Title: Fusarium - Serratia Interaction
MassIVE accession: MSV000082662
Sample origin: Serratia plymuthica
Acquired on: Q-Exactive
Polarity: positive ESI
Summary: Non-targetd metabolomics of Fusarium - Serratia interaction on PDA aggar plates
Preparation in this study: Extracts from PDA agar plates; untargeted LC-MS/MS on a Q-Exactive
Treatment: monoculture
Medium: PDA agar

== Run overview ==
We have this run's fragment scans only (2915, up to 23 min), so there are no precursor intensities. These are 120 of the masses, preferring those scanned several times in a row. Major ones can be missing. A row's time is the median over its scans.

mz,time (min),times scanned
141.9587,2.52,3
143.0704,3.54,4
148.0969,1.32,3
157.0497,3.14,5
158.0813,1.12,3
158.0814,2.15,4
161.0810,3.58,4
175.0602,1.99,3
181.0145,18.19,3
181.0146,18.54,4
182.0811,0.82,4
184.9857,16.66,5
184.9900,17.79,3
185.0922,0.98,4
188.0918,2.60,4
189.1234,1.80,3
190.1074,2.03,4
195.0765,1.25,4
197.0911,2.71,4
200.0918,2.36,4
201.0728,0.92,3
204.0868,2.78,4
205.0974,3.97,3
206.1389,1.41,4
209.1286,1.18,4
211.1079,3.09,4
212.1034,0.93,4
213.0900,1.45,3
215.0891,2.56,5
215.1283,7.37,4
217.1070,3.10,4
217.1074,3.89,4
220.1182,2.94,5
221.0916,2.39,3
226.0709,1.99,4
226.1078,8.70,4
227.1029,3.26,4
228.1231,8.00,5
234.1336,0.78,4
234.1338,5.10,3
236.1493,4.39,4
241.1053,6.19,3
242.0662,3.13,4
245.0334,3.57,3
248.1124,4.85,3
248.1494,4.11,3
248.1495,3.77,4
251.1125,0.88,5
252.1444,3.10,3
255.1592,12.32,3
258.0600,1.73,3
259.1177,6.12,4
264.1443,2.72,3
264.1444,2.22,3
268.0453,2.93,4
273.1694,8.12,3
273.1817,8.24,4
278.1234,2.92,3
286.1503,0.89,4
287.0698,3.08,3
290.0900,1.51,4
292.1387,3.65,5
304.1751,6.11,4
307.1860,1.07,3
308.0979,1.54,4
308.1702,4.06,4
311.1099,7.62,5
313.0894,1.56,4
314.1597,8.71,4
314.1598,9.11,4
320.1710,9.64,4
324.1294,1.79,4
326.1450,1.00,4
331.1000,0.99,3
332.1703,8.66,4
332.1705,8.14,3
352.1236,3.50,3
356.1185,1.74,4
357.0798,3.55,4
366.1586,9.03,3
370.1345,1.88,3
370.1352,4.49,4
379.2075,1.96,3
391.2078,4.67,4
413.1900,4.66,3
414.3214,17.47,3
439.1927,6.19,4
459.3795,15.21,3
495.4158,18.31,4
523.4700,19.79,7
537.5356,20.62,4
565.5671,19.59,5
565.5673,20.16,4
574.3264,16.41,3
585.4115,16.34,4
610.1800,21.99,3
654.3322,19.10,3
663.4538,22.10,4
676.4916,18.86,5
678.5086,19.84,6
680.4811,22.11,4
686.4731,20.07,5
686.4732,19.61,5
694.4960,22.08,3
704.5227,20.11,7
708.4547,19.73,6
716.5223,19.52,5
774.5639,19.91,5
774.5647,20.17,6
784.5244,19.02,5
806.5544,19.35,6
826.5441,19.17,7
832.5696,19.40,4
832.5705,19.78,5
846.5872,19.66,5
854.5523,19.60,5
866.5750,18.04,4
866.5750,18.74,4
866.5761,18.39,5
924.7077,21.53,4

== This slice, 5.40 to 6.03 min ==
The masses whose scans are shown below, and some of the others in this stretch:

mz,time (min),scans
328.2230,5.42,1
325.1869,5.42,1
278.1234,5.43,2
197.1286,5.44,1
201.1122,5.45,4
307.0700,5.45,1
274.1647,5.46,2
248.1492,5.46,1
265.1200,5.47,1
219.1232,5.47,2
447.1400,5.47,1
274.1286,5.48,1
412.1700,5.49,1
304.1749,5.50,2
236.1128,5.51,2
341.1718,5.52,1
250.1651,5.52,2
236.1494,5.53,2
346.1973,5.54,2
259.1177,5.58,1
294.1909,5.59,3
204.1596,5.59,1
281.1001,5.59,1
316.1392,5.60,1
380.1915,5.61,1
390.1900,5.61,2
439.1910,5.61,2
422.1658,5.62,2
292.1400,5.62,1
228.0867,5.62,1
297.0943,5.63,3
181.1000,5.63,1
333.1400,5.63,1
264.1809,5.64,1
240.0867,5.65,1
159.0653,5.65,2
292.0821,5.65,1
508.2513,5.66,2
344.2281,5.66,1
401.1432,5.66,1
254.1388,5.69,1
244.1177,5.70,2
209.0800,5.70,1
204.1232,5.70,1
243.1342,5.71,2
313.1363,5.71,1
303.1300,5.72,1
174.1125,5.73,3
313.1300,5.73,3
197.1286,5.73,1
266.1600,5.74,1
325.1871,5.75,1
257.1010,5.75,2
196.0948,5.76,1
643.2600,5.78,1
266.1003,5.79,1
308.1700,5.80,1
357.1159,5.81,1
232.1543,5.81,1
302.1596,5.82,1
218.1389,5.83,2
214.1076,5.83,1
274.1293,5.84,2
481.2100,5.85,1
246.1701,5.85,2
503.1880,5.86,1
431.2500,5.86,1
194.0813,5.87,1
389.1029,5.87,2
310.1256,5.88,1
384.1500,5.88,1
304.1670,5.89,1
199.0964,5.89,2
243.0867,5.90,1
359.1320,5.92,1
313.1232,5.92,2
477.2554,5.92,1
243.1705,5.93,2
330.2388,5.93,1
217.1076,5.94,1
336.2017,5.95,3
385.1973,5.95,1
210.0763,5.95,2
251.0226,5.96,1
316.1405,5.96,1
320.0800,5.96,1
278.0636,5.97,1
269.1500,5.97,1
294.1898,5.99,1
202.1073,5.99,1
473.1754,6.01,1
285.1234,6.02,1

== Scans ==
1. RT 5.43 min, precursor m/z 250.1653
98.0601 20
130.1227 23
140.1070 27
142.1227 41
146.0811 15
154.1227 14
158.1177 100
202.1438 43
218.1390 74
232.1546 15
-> Ion C11H24NO5+, likely [M+H]+ of C11H23NO5; structure open.
Fragment ions:
  98.0601 C5H8NO+
  130.1227 C7H16NO+
  140.1070 C8H14NO+
  142.1227 C8H16NO+
  146.0811 C6H12NO3+
  154.1227 C9H16NO+
  158.1177 C8H16NO2+ (C3H8O3 lost)
  202.1438 C10H20NO3+ (CH4O2 lost)
  218.1390 C10H20NO4+ (CH4O lost)
  232.1546 C11H22NO4+ (H2O lost)

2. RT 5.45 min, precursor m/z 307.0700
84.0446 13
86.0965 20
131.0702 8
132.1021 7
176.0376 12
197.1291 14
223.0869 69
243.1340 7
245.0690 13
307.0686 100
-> Fragments with one fitting formula: 132.1021 C6H14NO2+, 86.0965 C5H12N+, 84.0446 C4H6NO+. Commonly read as 86.0965 (leucine or isoleucine immonium), 84.0446 (glutamate or glutamine fragment), though other structures fit.

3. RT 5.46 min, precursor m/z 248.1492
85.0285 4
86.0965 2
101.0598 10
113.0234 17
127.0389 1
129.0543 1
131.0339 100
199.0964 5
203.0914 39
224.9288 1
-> Ion C11H22NO5+, likely [M+NH4]+ of C11H18O5; structure open.
Fragment ions:
  101.0598 C5H9O2+
  113.0234 C5H5O3+
  131.0339 C5H7O4+
  199.0964 C10H15O4+
  203.0914 C9H15O5+ (C2H7N lost)

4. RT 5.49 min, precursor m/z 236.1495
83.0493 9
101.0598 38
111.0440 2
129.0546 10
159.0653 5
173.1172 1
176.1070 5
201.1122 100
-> Ion formula C10H22NO5+; adduct and structure open.
Fragment ions:
  83.0493 C5H7O+
  101.0598 C5H9O2+
  129.0546 C6H9O3+
  159.0653 C7H11O4+
  201.1122 C10H17O4+ (H2O + NH3 lost)

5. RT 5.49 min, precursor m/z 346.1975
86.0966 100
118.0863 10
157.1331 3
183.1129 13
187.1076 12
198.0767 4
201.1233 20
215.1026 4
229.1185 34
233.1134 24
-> [M+H]+ of C15H27N3O6; a weak lead is Leu-Asp-Val, CC(C)CC(N)C(=O)NC(CC(=O)O)C(=O)NC(C(=O)O)C(C)C or something close to it.
Candidates for C15H27N3O6 [M+H]+, with the chance of each:
  Leu-Asp-Val, CC(C)CC(N)C(=O)NC(CC(=O)O)C(=O)NC(C(=O)O)C(C)C: 0.22
  Ile-Asp-Val, CCC(C)C(N)C(=O)NC(CC(=O)O)C(=O)NC(C(=O)O)C(C)C: 0.04
  none of these: 0.74
Fragment ions:
  86.0966 C5H12N+
  118.0863 C5H12NO2+
  183.1129 C9H15N2O2+
  187.1076 C8H15N2O3+
  201.1233 C9H17N2O3+
  215.1026 C9H15N2O4+
  229.1185 C10H17N2O4+
  233.1134 C9H17N2O5+

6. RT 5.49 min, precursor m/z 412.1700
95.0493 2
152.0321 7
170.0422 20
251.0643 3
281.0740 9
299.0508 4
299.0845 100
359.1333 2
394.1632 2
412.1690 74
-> Ion C16H27N3NaO8+, likely [M+Na]+ of C16H27N3O8; structure open.
Fragment ions:
  152.0321 C5H7NNaO3+
  170.0422 C5H9NNaO4+
  281.0740 C10H14N2NaO6+
  299.0845 C10H16N2NaO7+
  412.1690 C16H27N3NaO8+ (precursor)

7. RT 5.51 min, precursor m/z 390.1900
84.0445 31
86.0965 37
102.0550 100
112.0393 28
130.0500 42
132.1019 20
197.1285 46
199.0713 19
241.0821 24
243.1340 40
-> Ion C16H28N3O8+, likely [M+H]+ of C16H27N3O8; structure open.
Fragment ions:
  84.0445 C4H6NO+
  86.0965 C5H12N+
  102.0550 C4H8NO2+
  112.0393 C5H6NO2+
  130.0500 C5H8NO3+
  132.1019 C6H14NO2+
  197.1285 C10H17N2O2+
  199.0713 C8H11N2O4+
  241.0821 C10H13N2O5+
  243.1340 C11H19N2O4+

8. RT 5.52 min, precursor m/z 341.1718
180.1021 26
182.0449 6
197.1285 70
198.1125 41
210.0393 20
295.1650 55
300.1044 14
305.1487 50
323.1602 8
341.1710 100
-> Ion formula C16H25N2O6+; adduct and structure open.
Candidates for C16H24N2O6 [M+H]+, with the chance of each:
  Miridesap, O=C(O)C1CCCN1C(=O)CCCCC(=O)N1CCCC1C(=O)O: 0.18
  none of these: 0.82
Fragment ions:
  180.1021 C10H14NO2+
  182.0449 C8H8NO4+
  197.1285 C10H17N2O2+
  198.1125 C10H16NO3+
  210.0393 C9H8NO5+
  295.1650 C15H23N2O4+ (CH2O2 lost)
  305.1487 C16H21N2O4+ (2 H2O lost)
  323.1602 C16H23N2O5+ (H2O lost)
  341.1710 C16H25N2O6+ (precursor)

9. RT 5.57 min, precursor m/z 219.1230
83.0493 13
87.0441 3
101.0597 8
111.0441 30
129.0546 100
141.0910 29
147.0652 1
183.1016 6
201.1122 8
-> Ion C10H19O5+, likely [M+H]+ of C10H18O5; structure open.
Candidates for C10H18O5 [M+H]+, with the chance of each:
  6-(2-hydroxybutoxy)-6-oxohexanoic acid, CCC(O)COC(=O)CCCCC(=O)O: 0.24
  6-(3-hydroxybutoxy)-6-oxohexanoic acid, CC(O)CCOC(=O)CCCCC(=O)O: 0.12
  6-(3-hydroxybutan-2-yloxy)-6-oxohexanoic acid, CC(O)C(C)OC(=O)CCCCC(=O)O: 0.06
  none of these: 0.58
Fragment ions:
  83.0493 C5H7O+
  101.0597 C5H9O2+
  111.0441 C6H7O2+
  129.0546 C6H9O3+ (C4H10O2 lost)
  141.0910 C8H13O2+ (C2H6O3 lost)
  183.1016 C10H15O3+ (2 H2O lost)
  201.1122 C10H17O4+ (H2O lost)

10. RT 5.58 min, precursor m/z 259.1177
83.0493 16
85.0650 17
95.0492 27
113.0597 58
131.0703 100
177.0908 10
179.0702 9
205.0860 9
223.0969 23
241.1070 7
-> Ion C12H19O6+, likely [M+H]+ of C12H18O6; structure open.
Fragment ions:
  83.0493 C5H7O+
  85.0650 C5H9O+
  95.0492 C6H7O+
  113.0597 C6H9O2+
  131.0703 C6H11O3+
  177.0908 C11H13O2+
  179.0702 C10H11O3+
  205.0860 C12H13O3+ (3 H2O lost)
  223.0969 C12H15O4+ (2 H2O lost)
  241.1070 C12H17O5+ (H2O lost)

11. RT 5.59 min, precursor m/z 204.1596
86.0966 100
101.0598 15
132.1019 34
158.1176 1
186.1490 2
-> Ion formula C10H22NO3+; adduct and structure open. Class: Carboxylic acids and derivatives.
Fragment ions:
  86.0966 C5H12N+
  101.0598 C5H9O2+
  132.1019 C6H14NO2+ (C4H8O lost)

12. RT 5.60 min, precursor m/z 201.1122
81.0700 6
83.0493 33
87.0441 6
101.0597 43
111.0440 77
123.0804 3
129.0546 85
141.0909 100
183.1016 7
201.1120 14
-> Ion formula C10H17O4+; adduct and structure open.
Fragment ions:
  81.0700 C6H9+
  83.0493 C5H7O+
  87.0441 C4H7O2+
  101.0597 C5H9O2+
  111.0440 C6H7O2+ (C4H10O2 lost)
  129.0546 C6H9O3+ (C4H8O lost)
  141.0909 C8H13O2+ (C2H4O2 lost)
  183.1016 C10H15O3+ (H2O lost)
  201.1120 C10H17O4+ (precursor)

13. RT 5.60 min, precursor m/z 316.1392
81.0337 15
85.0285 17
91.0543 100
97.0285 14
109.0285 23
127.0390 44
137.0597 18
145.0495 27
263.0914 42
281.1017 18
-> Ion formula C14H22NO7+; adduct and structure open. Class: Organooxygen compounds.
Fragment ions:
  81.0337 C5H5O+
  85.0285 C4H5O2+
  91.0543 C7H7+
  97.0285 C5H5O2+
  109.0285 C6H5O2+
  127.0390 C6H7O3+
  137.0597 C8H9O2+
  145.0495 C6H9O4+
  263.0914 C14H15O5+ (2 H2O + NH3 lost)
  281.1017 C14H17O6+ (H2O + NH3 lost)

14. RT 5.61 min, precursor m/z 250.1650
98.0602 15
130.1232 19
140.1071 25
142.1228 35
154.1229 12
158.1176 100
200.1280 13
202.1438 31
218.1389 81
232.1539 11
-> Ion formula C11H24NO5+; adduct and structure open.
Fragment ions:
  98.0602 C5H8NO+
  130.1232 C7H16NO+
  140.1071 C8H14NO+
  142.1228 C8H16NO+
  154.1229 C9H16NO+
  158.1176 C8H16NO2+ (C3H8O3 lost)
  200.1280 C10H18NO3+
  202.1438 C10H20NO3+ (CH4O2 lost)
  218.1389 C10H20NO4+ (CH4O lost)
  232.1539 C11H22NO4+ (H2O lost)

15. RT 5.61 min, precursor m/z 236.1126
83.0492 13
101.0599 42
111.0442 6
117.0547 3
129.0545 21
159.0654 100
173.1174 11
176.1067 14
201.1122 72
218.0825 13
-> Ion C9H18NO6+, likely [M+NH4]+ of C9H14O6; structure open.
Candidates for C9H14O6 [M+NH4]+, with the chance of each:
  triacetin, CC(=O)OCC(COC(C)=O)OC(C)=O: 0.23
  1,1-diacetyloxypropan-2-yl acetate, CC(=O)OC(C)C(OC(C)=O)OC(C)=O: 0.09
  6-(acetyloxymethoxy)-6-oxohexanoic acid, CC(=O)OCOC(=O)CCCCC(=O)O: 0.09
  3,3-diacetyloxypropyl acetate, CC(=O)OCCC(OC(C)=O)OC(C)=O: 0.05
  none of these: 0.54
Fragment ions:
  83.0492 C5H7O+
  101.0599 C5H9O2+
  111.0442 C6H7O2+
  129.0545 C6H9O3+
  159.0654 C7H11O4+ (C2H7NO2 lost)

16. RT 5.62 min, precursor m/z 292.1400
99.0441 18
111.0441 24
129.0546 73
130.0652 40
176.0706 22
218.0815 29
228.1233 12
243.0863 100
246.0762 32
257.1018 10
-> Ion formula C12H22NO7+; adduct and structure open.
Fragment ions:
  99.0441 C5H7O2+
  111.0441 C6H7O2+
  129.0546 C6H9O3+
  176.0706 C10H10NO2+
  228.1233 C11H18NO4+ (CH2O2 + H2O lost)
  243.0863 C11H15O6+
  257.1018 C12H17O6+ (H2O + NH3 lost)

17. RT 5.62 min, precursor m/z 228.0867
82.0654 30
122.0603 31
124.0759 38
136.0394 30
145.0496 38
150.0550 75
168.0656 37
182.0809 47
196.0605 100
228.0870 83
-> Ion C10H14NO5+, likely [M+H]+ of C10H13NO5; structure open.
Candidates for C10H13NO5 [M+H]+, with the chance of each:
  2-(but-2-ynoylamino)-5-methoxy-5-oxopentanoic acid, CC#CC(=O)NC(CCC(=O)OC)C(=O)O: 0.07
  2-(pent-4-ynoylamino)pentanedioic acid, C#CCCC(=O)NC(CCC(=O)O)C(=O)O: 0.03
  none of these: 0.90
Fragment ions:
  82.0654 C5H8N+
  122.0603 C7H8NO+
  124.0759 C7H10NO+
  136.0394 C7H6NO2+ (C3H8O3 lost)
  145.0496 C6H9O4+ (C4H5NO lost)
  150.0550 C8H8NO2+ (C2H6O3 lost)
  168.0656 C8H10NO3+ (C2H4O2 lost)
  182.0809 C9H12NO3+ (CH2O2 lost)
  196.0605 C9H10NO4+ (CH4O lost)
  228.0870 C10H14NO5+ (precursor)

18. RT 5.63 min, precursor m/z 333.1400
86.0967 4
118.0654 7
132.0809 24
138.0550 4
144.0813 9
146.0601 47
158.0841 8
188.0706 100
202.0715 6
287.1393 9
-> Fragments with one fitting formula: 144.0813 C10H10N+, 132.0809 C9H10N+, 118.0654 C8H8N+.

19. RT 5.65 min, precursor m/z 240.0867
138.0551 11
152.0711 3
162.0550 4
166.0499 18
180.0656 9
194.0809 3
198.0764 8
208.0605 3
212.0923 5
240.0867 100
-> Ion C11H14NO5+, likely [M+H]+ of C11H13NO5; structure open.
Fragment ions:
  138.0551 C7H8NO2+
  152.0711 C8H10NO2+ (C3H4O3 lost)
  162.0550 C9H8NO2+ (C2H6O3 lost)
  166.0499 C8H8NO3+ (C3H6O2 lost)
  180.0656 C9H10NO3+ (C2H4O2 lost)
  194.0809 C10H12NO3+ (CH2O2 lost)
  198.0764 C9H12NO4+ (C2H2O lost)
  208.0605 C10H10NO4+ (CH4O lost)
  212.0923 C10H14NO4+ (CO lost)
  240.0867 C11H14NO5+ (precursor)

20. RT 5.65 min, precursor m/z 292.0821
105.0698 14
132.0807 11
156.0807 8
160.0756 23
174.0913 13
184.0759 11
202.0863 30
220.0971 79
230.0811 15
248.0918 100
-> Ion formula probably C14H14NO6+.
Fragment ions:
  105.0698 C8H9+
  132.0807 C9H10N+
  156.0807 C11H10N+
  160.0756 C10H10NO+
  174.0913 C11H12NO+
  184.0759 C12H10NO+
  202.0863 C12H12NO2+ (C2H2O4 lost)
  220.0971 C12H14NO3+ (C2O3 lost)
  230.0811 C13H12NO3+ (CH2O3 lost)
  248.0918 C13H14NO4+ (CO2 lost)

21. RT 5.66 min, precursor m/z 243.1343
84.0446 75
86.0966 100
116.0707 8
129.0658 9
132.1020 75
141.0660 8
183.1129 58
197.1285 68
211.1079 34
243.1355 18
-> Level 3: related to the [M+H]+ ion of Pyroglutamylvaline, CC(C)C(NC(=O)C1CCC(=O)N1)C(=O)O, with +CH2 (+14.0157 Da). 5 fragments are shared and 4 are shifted. Likely C11H18N2O4, observed as [M+H]+. Reads as one more CH2 (methylated form or homolog). The scaffold is a hypothesis.
Fragment ions:
  84.0446 C4H6NO+
  86.0966 C5H12N+
  116.0707 C5H10NO2+
  129.0658 C5H9N2O2+
  132.1020 C6H14NO2+
  183.1129 C9H15N2O2+ (C2H4O2 lost)
  197.1285 C10H17N2O2+ (CH2O2 lost)
  211.1079 C10H15N2O3+ (CH4O lost)
  243.1355 C11H19N2O4+ (precursor)

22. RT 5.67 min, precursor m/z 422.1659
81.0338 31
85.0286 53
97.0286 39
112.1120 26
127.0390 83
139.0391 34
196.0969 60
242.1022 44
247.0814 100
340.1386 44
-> Ion formula C17H28NO11+; adduct and structure open.
Fragment ions:
  81.0338 C5H5O+
  85.0286 C4H5O2+
  97.0286 C5H5O2+
  112.1120 C7H14N+
  127.0390 C6H7O3+
  139.0391 C7H7O3+
  196.0969 C10H14NO3+
  242.1022 C11H16NO5+
  247.0814 C10H15O7+
  340.1386 C16H22NO7+

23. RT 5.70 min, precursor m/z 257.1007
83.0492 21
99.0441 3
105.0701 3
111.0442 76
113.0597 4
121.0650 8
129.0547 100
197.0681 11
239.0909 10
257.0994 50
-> Ion formula C12H17O6+; adduct and structure open.
Fragment ions:
  83.0492 C5H7O+
  111.0442 C6H7O2+
  121.0650 C8H9O+
  129.0547 C6H9O3+
  239.0909 C12H15O5+ (H2O lost)
  257.0994 C12H17O6+ (precursor)

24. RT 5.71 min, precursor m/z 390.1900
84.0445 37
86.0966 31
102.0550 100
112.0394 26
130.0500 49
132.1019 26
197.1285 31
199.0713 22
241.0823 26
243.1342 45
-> Ion C16H28N3O8+, likely [M+H]+ of C16H27N3O8; structure open.
Fragment ions:
  84.0445 C4H6NO+
  86.0966 C5H12N+
  102.0550 C4H8NO2+
  112.0394 C5H6NO2+
  130.0500 C5H8NO3+
  132.1019 C6H14NO2+
  197.1285 C10H17N2O2+
  199.0713 C8H11N2O4+
  241.0823 C10H13N2O5+
  243.1342 C11H19N2O4+

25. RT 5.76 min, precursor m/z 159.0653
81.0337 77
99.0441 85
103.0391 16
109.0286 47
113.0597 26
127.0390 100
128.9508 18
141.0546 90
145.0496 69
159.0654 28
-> Ion formula C7H11O4+; adduct and structure open.
Fragment ions:
  81.0337 C5H5O+ (C2H6O3 lost)
  99.0441 C5H7O2+ (C2H4O2 lost)
  103.0391 C4H7O3+ (C3H4O lost)
  109.0286 C6H5O2+
  113.0597 C6H9O2+ (CH2O2 lost)
  127.0390 C6H7O3+ (CH4O lost)
  141.0546 C7H9O3+ (H2O lost)
  145.0496 C6H9O4+ (CH2 lost)
  159.0654 C7H11O4+ (precursor)

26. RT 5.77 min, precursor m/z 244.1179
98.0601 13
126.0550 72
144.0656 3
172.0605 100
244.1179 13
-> Ion formula C11H18NO5+; adduct and structure open. Class: Carboxylic acids and derivatives.
Fragment ions:
  98.0601 C5H8NO+
  126.0550 C6H8NO2+
  172.0605 C7H10NO4+ (C4H8O lost)
  244.1179 C11H18NO5+ (precursor)

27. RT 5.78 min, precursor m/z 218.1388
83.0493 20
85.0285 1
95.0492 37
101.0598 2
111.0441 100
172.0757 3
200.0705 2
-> Ion formula C10H20NO4+; adduct and structure open.
Fragment ions:
  83.0493 C5H7O+
  95.0492 C6H7O+
  111.0441 C6H7O2+

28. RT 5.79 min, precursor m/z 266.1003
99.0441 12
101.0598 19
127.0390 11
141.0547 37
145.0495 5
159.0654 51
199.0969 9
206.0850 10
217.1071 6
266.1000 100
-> Ion C11H17NNaO5+, likely [M+Na]+ of C11H17NO5; structure open. Another ion of the same compound would help confirm this.
Fragment ions:
  99.0441 C5H7O2+
  101.0598 C5H9O2+
  127.0390 C6H7O3+
  141.0547 C7H9O3+
  145.0495 C6H9O4+
  159.0654 C7H11O4+
  199.0969 C10H15O4+ (CH2NNaO lost)
  217.1071 C10H17O5+ (CNNa lost)
  266.1000 C11H17NNaO5+ (precursor)

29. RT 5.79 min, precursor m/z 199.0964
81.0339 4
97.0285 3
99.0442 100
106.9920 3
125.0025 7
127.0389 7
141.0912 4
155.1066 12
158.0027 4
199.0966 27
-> Ion formula C10H15O4+; adduct and structure open.
Fragment ions:
  81.0339 C5H5O+
  99.0442 C5H7O2+
  127.0389 C6H7O3+ (C4H8O lost)
  155.1066 C9H15O2+ (CO2 lost)
  199.0966 C10H15O4+ (precursor)

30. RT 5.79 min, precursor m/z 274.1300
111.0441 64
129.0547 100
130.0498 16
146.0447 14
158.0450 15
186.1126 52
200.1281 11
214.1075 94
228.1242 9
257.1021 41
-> Ion formula C12H20NO6+; adduct and structure open.
Fragment ions:
  111.0441 C6H7O2+
  129.0547 C6H9O3+
  158.0450 C6H8NO4+
  186.1126 C9H16NO3+ (C3H4O3 lost)
  200.1281 C10H18NO3+ (C2H2O3 lost)
  214.1075 C10H16NO4+ (C2H4O2 lost)
  228.1242 C11H18NO4+ (CH2O2 lost)
  257.1021 C12H17O6+ (NH3 lost)

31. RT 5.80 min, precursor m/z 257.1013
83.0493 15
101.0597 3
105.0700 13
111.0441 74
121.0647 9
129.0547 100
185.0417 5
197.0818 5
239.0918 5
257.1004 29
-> Ion formula C12H17O6+; adduct and structure open.
Fragment ions:
  83.0493 C5H7O+
  105.0700 C8H9+
  111.0441 C6H7O2+
  121.0647 C8H9O+
  129.0547 C6H9O3+
  197.0818 C10H13O4+ (C2H4O2 lost)
  239.0918 C12H15O5+ (H2O lost)
  257.1004 C12H17O6+ (precursor)

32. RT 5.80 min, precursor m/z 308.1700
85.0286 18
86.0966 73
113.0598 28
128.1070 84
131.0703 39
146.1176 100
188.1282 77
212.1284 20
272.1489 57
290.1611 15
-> Ion formula probably C13H26NO7+.
Fragment ions:
  85.0286 C4H5O2+
  86.0966 C5H12N+
  113.0598 C6H9O2+
  128.1070 C7H14NO+
  131.0703 C6H11O3+
  146.1176 C7H16NO2+
  188.1282 C9H18NO3+
  212.1284 C11H18NO3+
  272.1489 C13H22NO5+ (2 H2O lost)
  290.1611 C13H24NO6+ (H2O lost)

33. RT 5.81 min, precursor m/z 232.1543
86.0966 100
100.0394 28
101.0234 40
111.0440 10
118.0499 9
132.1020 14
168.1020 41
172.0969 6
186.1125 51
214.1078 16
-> Ion formula C11H22NO4+; adduct and structure open. Class: Carboxylic acids and derivatives.
Fragment ions:
  86.0966 C5H12N+
  100.0394 C4H6NO2+
  101.0234 C4H5O3+
  111.0440 C6H7O2+
  118.0499 C4H8NO3+
  132.1020 C6H14NO2+
  168.1020 C9H14NO2+
  172.0969 C8H14NO3+ (C3H8O lost)
  186.1125 C9H16NO3+ (C2H6O lost)

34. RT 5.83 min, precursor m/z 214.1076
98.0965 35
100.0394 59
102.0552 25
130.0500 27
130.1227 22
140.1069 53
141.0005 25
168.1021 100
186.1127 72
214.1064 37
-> Ion formula C10H16NO4+; adduct and structure open.
Fragment ions:
  98.0965 C6H12N+
  100.0394 C4H6NO2+
  102.0552 C4H8NO2+
  130.0500 C5H8NO3+ (C5H8O lost)
  130.1227 C7H16NO+ (C3O3 lost)
  140.1069 C8H14NO+ (C2H2O3 lost)
  168.1021 C9H14NO2+ (CH2O2 lost)
  186.1127 C9H16NO3+ (CO lost)
  214.1064 C10H16NO4+ (precursor)

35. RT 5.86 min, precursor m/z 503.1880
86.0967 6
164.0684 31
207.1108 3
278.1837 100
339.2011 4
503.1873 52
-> Fragments with one fitting formula: 86.0967 C5H12N+. Ranked ion formulas (unconfirmed): C21H31N2O12+ 0.41.

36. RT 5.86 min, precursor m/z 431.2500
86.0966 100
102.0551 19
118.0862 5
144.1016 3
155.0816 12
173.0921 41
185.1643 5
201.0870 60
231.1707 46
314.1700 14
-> Ion C19H35N4O7+, likely [M+H]+ of C19H34N4O7; structure open.
Fragment ions:
  86.0966 C5H12N+
  102.0551 C4H8NO2+
  118.0862 C5H12NO2+
  155.0816 C7H11N2O2+
  173.0921 C7H13N2O3+
  185.1643 C10H21N2O+
  201.0870 C8H13N2O4+
  231.1707 C11H23N2O3+
  314.1700 C14H24N3O5+

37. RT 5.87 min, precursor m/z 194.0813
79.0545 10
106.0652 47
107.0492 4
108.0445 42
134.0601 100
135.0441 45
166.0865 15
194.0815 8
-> Ion formula C10H12NO3+; adduct and structure open.
Fragment ions:
  79.0545 C6H7+
  106.0652 C7H8N+ (C3H4O3 lost)
  108.0445 C6H6NO+ (C4H6O2 lost)
  134.0601 C8H8NO+ (C2H4O2 lost)
  135.0441 C8H7O2+ (C2H5NO lost)
  166.0865 C9H12NO2+ (CO lost)
  194.0815 C10H12NO3+ (precursor)

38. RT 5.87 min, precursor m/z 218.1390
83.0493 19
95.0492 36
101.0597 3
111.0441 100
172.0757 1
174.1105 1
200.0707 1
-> Ion C10H20NO4+, likely [M+NH4]+ of C10H16O4; structure open.
Candidates for C10H16O4 [M+NH4]+, with the chance of each:
  [5-(2-ethoxyethoxymethyl)furan-2-yl]methanol, CCOCCOCc1ccc(CO)o1: 0.24
  none of these: 0.76
Fragment ions:
  83.0493 C5H7O+
  95.0492 C6H7O+
  111.0441 C6H7O2+

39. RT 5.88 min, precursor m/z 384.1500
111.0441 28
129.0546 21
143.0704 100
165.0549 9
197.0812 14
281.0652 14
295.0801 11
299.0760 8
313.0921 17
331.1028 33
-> Ion C14H26NO11+, likely [M+NH4]+ of C14H22O11; structure open.
Fragment ions:
  111.0441 C6H7O2+
  129.0546 C6H9O3+
  143.0704 C7H11O3+
  165.0549 C9H9O3+
  197.0812 C10H13O4+
  281.0652 C13H13O7+
  295.0801 C14H15O7+
  299.0760 C13H15O8+
  313.0921 C14H17O8+
  331.1028 C14H19O9+ (2 H2O + NH3 lost)

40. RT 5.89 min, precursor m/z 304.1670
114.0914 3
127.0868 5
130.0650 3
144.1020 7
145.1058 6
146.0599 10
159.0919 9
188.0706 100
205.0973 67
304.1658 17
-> [M+H]+ of C16H21N3O3; a weak lead is Val-trp, CC(C)C(N)C(=O)NC(Cc1c[nH]c2ccccc12)C(=O)O or something close to it. Class: Carboxylic acids and derivatives.
Fragment ions:
  127.0868 C6H11N2O+
  144.1020 C7H14NO2+
  146.0599 C9H8NO+
  159.0919 C10H11N2+
  188.0706 C11H10NO2+
  205.0973 C11H13N2O2+ (C5H9NO lost)
  304.1658 C16H22N3O3+ (precursor)

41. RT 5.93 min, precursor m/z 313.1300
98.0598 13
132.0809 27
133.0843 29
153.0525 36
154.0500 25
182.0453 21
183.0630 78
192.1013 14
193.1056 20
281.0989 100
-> Fragments with one fitting formula: 154.0500 C7H8NO3+, 132.0809 C9H10N+.

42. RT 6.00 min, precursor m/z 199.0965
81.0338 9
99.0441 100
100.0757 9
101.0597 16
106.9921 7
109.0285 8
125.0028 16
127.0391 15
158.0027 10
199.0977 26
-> Ion formula C10H15O4+; adduct and structure open.
Fragment ions:
  81.0338 C5H5O+
  99.0441 C5H7O2+
  101.0597 C5H9O2+ (C5H6O2 lost)
  109.0285 C6H5O2+ (C4H10O2 lost)
  127.0391 C6H7O3+ (C4H8O lost)
  199.0977 C10H15O4+ (precursor)

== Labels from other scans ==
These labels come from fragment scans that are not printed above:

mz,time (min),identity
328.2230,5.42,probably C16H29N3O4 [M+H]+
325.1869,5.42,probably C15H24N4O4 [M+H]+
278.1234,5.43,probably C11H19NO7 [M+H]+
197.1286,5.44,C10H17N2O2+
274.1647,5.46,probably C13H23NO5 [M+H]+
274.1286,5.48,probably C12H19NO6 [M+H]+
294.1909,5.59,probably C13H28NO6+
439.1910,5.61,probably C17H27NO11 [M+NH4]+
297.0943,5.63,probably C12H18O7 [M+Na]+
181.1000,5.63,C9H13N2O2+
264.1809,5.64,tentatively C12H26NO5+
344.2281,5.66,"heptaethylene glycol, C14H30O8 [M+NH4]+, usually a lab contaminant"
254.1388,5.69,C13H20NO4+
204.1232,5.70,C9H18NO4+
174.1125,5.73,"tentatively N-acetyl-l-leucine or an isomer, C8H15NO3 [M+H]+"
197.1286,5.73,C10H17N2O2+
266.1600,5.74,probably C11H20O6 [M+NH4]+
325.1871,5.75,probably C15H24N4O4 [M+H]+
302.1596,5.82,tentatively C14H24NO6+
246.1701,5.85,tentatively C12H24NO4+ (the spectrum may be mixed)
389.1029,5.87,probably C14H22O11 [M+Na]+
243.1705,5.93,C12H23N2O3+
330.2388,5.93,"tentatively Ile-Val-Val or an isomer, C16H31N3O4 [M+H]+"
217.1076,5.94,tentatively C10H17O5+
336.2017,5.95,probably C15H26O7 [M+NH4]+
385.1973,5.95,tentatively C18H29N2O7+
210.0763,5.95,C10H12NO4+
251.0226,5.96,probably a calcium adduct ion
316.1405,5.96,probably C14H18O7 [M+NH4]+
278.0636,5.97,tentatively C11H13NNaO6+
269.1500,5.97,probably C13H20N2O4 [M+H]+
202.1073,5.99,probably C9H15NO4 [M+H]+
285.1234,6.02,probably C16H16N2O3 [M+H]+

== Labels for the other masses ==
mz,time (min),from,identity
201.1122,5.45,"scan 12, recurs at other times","C10H17O4+ (perhaps background, or a peak's tail)"
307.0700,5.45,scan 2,no label
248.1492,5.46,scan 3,probably C11H18O5 [M+NH4]+
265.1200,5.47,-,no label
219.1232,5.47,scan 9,probably C10H18O5 [M+H]+
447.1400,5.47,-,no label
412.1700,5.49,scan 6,probably C16H27N3O8 [M+Na]+
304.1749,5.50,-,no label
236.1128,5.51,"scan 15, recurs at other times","probably C9H14O6 [M+NH4]+ (perhaps background, or a peak's tail)"
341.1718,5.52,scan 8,C16H25N2O6+
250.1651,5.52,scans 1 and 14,probably C11H23NO5 [M+H]+
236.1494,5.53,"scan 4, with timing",probably [M+NH4]+ of the molecule that gives 219.1232 (C10H18O5)
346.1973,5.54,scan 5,"tentatively Leu-Asp-Val or an isomer, C15H27N3O6 [M+H]+"
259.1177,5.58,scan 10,probably C12H18O6 [M+H]+
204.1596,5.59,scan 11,C10H22NO3+
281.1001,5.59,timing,probably [M+Na]+ of the molecule that gives 259.1177 (C12H18O6)
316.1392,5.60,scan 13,C14H22NO7+
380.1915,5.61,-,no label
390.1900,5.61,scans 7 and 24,probably C16H27N3O8 [M+H]+
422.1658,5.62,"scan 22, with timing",probably [M+H]+ of the molecule that gives 439.1910 (C17H27NO11)
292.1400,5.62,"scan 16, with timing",probably [M+NH4]+ of the molecule that gives 297.0943 (C12H18O7)
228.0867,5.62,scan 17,probably C10H13NO5 [M+H]+
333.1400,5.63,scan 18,no label
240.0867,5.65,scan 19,probably C11H13NO5 [M+H]+
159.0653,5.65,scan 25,C7H11O4+
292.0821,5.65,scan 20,tentatively C14H14NO6+
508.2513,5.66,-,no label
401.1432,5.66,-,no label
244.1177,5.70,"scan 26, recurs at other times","C11H18NO5+ (perhaps background, or a peak's tail)"
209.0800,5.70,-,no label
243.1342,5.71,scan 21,probably C11H18N2O4 [M+H]+
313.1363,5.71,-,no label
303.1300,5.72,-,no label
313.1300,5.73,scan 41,no label
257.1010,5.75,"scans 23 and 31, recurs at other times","C12H17O6+ (perhaps background, or a peak's tail)"
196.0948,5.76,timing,probably [M+Na]+ of the molecule that gives 174.1125 (tentatively N-acetyl-l-leucine or an isomer)
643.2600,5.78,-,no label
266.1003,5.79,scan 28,probably C11H17NO5 [M+Na]+
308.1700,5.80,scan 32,tentatively C13H26NO7+
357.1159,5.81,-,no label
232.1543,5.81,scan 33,C11H22NO4+
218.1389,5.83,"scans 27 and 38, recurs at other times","probably C10H16O4 [M+NH4]+ (perhaps background, or a peak's tail)"
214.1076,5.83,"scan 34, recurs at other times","C10H16NO4+ (perhaps background, or a peak's tail)"
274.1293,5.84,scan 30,C12H20NO6+
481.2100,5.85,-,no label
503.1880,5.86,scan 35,no label
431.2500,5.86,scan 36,probably C19H34N4O7 [M+H]+
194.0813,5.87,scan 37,C10H12NO3+
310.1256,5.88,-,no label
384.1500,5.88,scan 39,probably C14H22O11 [M+NH4]+
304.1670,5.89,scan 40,"tentatively Val-trp or an isomer, C16H21N3O3 [M+H]+"
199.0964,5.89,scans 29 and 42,C10H15O4+
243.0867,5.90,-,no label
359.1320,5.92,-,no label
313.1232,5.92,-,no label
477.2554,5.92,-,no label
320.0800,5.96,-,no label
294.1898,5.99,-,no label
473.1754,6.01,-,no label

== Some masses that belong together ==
- At 5.47 min, 2 masses probably come from one molecule, C10H18O5: 219.1232 [M+H]+ and 236.1494 [M+NH4]+.
- At 5.58 min, 2 masses probably come from one molecule, C12H18O6: 259.1177 [M+H]+ and 281.1001 [M+Na]+.
- At 5.61 min, 2 masses probably come from one molecule, C17H27NO11: 439.1910 [M+NH4]+ and 422.1658 [M+H]+.
- At 5.63 min, 2 masses probably come from one molecule, C12H18O7: 297.0943 [M+Na]+ and 292.1400 [M+NH4]+.
- At 5.73 min, 2 masses probably come from one molecule, tentatively N-acetyl-l-leucine or an isomer (C8H15NO3): 174.1125 [M+H]+ and 196.0948 [M+Na]+.